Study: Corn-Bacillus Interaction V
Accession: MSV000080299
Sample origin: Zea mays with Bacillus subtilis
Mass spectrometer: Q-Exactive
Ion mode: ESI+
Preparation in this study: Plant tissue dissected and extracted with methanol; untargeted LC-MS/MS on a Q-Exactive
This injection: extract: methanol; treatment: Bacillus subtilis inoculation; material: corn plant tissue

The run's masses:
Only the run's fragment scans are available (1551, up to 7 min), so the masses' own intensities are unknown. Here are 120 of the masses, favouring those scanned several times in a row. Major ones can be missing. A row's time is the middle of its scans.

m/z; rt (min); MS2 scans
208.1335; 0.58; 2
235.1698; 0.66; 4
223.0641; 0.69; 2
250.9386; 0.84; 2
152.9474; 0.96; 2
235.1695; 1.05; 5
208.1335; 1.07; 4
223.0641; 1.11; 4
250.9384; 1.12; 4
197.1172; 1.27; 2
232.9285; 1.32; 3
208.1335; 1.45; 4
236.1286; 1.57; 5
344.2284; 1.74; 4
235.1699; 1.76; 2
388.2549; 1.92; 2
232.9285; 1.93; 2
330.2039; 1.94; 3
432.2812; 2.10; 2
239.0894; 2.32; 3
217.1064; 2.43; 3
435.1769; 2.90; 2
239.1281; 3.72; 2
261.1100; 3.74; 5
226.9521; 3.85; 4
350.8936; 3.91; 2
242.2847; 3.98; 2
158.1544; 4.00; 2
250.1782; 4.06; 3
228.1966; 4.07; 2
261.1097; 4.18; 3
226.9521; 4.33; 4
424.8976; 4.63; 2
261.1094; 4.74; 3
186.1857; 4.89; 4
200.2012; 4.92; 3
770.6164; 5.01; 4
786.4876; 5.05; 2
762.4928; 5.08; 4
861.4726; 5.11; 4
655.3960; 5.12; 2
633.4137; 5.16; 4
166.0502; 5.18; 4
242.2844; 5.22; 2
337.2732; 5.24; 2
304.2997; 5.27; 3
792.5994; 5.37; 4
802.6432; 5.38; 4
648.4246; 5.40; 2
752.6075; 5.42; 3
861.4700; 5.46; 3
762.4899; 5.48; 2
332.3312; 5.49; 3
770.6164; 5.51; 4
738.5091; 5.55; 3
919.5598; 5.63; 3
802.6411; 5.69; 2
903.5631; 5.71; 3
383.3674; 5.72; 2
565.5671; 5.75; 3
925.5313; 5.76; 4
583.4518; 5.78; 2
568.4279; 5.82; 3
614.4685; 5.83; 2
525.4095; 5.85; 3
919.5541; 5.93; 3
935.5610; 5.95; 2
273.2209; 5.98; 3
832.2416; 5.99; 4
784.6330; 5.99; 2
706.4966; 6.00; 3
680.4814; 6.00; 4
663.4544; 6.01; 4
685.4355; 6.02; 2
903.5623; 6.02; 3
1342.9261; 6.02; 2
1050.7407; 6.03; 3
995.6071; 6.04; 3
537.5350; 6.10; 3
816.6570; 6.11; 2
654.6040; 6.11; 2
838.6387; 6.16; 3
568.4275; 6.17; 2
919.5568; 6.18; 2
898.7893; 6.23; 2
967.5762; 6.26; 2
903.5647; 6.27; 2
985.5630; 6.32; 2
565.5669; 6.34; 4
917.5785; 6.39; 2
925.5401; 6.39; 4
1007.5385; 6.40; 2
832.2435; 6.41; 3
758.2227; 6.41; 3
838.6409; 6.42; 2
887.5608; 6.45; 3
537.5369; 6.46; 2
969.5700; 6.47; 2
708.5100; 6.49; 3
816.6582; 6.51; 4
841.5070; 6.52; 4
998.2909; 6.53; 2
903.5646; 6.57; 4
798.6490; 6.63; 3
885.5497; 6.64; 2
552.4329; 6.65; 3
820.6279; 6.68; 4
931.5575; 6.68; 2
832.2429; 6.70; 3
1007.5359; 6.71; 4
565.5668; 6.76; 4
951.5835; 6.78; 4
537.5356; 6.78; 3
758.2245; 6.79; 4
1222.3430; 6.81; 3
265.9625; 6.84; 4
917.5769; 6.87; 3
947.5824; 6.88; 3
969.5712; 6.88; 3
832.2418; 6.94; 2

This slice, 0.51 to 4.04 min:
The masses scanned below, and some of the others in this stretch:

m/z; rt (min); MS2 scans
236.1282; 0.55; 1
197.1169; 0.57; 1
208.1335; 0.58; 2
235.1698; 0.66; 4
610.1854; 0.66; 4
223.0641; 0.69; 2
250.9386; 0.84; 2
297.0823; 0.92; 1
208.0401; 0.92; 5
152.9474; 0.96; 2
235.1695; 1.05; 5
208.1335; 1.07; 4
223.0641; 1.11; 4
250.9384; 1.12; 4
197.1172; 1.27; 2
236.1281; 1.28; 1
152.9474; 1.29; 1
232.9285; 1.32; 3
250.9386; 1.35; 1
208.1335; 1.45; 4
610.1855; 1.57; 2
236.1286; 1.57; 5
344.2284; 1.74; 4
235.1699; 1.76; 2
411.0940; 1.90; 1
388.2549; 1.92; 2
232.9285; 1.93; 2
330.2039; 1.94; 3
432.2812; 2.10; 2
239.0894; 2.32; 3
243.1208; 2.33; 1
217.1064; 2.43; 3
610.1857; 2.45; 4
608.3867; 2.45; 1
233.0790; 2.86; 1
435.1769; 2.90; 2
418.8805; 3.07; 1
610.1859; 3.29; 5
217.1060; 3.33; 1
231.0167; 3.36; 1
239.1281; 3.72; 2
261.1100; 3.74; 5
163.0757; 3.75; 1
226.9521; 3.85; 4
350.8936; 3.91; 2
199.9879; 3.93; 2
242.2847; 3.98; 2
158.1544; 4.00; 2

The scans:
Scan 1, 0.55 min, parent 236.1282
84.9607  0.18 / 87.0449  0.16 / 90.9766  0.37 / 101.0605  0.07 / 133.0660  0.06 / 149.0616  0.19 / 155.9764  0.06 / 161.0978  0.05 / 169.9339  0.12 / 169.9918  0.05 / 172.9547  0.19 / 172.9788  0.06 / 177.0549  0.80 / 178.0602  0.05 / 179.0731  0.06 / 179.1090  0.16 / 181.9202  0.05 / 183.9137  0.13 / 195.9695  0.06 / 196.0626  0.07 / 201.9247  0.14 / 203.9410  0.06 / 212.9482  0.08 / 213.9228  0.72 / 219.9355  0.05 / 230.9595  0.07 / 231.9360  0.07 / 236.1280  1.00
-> Best ion formula, uncertain: C13H18NO3+. This spectrum alone may not be enough to confirm it.

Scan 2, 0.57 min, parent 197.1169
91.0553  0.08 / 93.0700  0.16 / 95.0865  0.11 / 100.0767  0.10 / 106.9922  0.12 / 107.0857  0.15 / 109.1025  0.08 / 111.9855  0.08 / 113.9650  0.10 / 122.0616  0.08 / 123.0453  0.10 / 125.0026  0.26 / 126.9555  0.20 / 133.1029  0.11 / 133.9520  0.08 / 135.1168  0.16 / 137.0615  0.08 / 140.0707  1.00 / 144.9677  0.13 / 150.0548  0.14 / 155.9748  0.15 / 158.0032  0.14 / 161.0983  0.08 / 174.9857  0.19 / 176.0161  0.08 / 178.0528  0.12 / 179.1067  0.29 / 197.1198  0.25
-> Best ion formula, uncertain: C11H17O3+. Much of the strong signal is not assigned to this ion.

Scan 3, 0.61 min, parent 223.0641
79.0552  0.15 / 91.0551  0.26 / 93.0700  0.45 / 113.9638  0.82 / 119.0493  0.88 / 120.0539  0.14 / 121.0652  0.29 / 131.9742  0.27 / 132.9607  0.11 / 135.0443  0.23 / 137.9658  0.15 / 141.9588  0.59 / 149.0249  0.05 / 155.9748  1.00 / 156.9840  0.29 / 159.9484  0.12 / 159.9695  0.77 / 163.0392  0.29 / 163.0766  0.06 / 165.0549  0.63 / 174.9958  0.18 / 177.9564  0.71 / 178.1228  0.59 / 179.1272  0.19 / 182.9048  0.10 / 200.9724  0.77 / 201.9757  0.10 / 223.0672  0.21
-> Reads as inorganic or metal-containing ion. This scan alone may not settle the call.

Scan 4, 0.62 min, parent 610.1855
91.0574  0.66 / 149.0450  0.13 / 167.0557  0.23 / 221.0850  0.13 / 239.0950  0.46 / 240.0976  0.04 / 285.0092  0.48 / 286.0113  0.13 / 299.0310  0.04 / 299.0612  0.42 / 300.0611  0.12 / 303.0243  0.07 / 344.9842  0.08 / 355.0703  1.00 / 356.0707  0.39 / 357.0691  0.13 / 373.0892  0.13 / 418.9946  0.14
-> Reads as siloxane background ion.

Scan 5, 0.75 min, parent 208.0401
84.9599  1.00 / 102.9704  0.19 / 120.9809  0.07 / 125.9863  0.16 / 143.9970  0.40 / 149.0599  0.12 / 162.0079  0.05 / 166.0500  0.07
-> Likely calcium adduct ion: CaC7H10N3O2+.

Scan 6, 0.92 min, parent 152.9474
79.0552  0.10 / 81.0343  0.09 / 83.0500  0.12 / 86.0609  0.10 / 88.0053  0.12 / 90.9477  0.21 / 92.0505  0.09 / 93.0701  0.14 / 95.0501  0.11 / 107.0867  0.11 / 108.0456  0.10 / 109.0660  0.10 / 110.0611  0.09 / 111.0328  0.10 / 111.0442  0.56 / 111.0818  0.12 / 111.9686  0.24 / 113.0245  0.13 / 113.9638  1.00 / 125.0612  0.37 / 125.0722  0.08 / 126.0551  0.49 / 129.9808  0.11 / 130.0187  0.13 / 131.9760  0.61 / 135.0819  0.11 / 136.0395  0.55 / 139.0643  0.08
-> No confident match or formula.

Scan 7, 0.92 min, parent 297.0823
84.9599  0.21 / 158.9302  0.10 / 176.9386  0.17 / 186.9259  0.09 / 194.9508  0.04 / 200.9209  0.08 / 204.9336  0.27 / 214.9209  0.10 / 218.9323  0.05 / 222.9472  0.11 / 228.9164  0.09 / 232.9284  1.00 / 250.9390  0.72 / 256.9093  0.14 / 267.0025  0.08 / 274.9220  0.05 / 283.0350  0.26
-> Likely iron adduct ion: FeC10H25O4S+.

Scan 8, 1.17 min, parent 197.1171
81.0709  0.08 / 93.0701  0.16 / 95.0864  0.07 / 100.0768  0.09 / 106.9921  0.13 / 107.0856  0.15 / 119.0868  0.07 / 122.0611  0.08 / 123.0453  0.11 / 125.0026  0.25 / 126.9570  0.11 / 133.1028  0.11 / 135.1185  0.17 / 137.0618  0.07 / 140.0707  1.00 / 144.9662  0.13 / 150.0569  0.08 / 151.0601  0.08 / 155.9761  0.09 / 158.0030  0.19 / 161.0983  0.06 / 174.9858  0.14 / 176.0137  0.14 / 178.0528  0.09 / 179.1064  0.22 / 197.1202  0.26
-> Best ion formula, uncertain: C11H17O3+. Much of the strong signal is not assigned to this ion.

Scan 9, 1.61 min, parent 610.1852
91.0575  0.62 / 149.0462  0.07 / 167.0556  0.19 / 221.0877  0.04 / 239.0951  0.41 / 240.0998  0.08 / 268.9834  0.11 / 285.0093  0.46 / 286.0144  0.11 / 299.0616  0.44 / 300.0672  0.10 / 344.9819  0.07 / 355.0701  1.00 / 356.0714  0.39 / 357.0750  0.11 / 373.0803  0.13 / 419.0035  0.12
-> Reads as siloxane background ion.

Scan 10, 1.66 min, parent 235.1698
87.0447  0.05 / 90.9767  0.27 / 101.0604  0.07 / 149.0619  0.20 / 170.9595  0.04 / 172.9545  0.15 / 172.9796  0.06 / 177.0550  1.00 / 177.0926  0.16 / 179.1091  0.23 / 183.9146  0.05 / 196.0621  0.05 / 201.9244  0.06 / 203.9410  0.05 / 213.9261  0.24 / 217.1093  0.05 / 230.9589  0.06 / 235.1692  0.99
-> Best ion formula, uncertain: C15H23O2+. This spectrum alone may not be enough to confirm it. Much of the strong signal is not assigned to this ion.

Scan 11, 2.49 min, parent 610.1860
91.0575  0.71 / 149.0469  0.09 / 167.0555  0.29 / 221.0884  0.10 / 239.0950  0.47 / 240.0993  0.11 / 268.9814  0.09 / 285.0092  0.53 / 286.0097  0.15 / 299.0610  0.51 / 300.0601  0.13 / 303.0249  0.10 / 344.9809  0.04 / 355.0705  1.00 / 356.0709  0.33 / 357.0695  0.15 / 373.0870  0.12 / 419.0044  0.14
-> Reads as siloxane background ion.

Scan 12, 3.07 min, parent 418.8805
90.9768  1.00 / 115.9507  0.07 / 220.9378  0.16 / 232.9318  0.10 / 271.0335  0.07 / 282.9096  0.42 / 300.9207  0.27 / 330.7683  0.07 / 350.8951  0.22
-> Reads as inorganic or metal-containing ion.

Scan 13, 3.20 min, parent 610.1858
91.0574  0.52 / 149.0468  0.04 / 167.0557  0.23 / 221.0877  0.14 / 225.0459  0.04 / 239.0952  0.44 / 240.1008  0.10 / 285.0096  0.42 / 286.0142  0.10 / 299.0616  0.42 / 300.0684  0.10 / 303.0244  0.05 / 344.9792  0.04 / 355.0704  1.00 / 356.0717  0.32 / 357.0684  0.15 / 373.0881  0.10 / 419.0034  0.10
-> Reads as siloxane background ion.

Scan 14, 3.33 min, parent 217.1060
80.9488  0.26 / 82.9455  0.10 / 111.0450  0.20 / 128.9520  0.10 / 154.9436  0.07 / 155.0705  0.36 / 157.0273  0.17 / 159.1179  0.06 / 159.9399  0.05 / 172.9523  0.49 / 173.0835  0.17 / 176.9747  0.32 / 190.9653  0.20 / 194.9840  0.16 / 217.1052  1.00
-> Best ion formula, uncertain: C9H14N4NaO+. This spectrum alone may not be enough to confirm it. Much of the strong signal is not assigned to this ion.

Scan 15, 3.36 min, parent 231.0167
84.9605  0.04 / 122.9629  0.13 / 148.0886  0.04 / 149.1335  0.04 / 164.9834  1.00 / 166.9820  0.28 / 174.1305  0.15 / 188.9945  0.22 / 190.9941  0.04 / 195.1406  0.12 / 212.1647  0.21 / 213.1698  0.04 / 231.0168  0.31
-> Reads as inorganic or metal-containing ion.

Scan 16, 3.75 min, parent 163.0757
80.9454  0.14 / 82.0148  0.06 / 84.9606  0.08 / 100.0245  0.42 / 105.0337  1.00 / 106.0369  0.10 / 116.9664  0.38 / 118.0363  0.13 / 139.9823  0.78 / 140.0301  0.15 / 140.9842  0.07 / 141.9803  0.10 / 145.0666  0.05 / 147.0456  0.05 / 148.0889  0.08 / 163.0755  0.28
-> The ion is C10H11O2+. Possibly formed in the source. Much of the strong signal is not assigned to this ion.

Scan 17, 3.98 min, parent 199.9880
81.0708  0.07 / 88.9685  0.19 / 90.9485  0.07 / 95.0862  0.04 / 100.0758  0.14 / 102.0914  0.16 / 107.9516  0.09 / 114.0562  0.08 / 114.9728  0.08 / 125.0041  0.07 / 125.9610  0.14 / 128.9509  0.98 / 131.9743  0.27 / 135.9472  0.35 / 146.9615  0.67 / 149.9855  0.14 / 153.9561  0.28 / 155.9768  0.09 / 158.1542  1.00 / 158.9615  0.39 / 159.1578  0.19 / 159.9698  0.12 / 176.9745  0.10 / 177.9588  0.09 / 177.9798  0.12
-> Reads as inorganic or metal-containing ion.

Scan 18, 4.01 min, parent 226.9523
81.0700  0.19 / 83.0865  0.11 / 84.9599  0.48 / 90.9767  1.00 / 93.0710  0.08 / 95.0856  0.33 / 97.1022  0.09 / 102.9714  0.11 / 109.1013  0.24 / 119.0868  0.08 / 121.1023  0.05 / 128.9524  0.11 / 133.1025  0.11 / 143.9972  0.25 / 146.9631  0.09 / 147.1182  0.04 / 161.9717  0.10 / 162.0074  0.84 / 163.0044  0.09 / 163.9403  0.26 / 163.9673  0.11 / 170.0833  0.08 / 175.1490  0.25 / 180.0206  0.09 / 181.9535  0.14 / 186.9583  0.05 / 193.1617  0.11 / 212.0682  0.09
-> Reads as salt cluster ion. This scan alone may not settle the call.

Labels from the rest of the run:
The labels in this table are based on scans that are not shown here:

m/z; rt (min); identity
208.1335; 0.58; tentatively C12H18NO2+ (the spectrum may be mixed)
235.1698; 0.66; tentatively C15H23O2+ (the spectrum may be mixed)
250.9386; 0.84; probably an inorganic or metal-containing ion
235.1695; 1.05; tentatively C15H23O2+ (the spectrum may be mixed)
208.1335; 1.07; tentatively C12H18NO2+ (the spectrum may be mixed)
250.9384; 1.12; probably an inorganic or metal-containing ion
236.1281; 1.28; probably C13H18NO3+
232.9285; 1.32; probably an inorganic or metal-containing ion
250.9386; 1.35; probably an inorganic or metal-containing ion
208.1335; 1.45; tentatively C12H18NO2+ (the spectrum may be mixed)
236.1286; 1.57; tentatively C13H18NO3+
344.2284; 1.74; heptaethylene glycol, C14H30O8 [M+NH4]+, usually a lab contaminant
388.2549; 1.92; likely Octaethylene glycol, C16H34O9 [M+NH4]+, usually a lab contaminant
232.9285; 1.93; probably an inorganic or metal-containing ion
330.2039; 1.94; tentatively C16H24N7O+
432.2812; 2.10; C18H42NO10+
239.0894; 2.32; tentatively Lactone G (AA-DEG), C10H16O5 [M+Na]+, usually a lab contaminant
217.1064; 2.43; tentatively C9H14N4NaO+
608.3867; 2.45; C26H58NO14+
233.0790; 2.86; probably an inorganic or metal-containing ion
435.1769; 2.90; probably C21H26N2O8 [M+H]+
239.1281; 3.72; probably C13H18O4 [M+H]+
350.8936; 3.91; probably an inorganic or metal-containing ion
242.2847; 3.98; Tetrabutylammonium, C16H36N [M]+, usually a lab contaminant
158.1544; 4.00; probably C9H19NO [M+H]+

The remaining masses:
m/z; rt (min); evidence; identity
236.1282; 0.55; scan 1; tentatively C13H18NO3+
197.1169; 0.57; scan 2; tentatively C11H17O3+ (the spectrum may be mixed)
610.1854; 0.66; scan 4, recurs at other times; probably a siloxane background ion (perhaps background, or a peak's tail)
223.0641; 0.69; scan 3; probably an inorganic or metal-containing ion
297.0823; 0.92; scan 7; probably an iron adduct ion
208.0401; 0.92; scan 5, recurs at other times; probably a calcium adduct ion (perhaps background, or a peak's tail)
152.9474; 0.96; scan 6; unassigned
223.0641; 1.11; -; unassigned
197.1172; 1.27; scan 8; tentatively C11H17O3+ (the spectrum may be mixed)
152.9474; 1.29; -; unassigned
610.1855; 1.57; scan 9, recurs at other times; probably a siloxane background ion (perhaps background, or a peak's tail)
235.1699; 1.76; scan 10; tentatively C15H23O2+ (the spectrum may be mixed)
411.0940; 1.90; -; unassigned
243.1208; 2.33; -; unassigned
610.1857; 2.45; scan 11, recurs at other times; probably a siloxane background ion (perhaps background, or a peak's tail)
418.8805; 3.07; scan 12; probably an inorganic or metal-containing ion
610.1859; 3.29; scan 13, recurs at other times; probably a siloxane background ion (perhaps background, or a peak's tail)
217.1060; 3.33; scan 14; tentatively C9H14N4NaO+ (the spectrum may be mixed)
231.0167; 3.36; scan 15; probably an inorganic or metal-containing ion
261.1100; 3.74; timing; probably [M+Na]+ of the molecule that gives 239.1281 (C13H18O4)
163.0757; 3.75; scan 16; probably C10H11O2+ (the spectrum may be mixed)
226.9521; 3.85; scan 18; probably a salt cluster ion
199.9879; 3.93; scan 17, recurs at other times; probably an inorganic or metal-containing ion (perhaps background, or a peak's tail)

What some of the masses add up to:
- At 3.72 min, 2 masses probably come from one molecule, C13H18O4: 239.1281 [M+H]+ and 261.1100 [M+Na]+.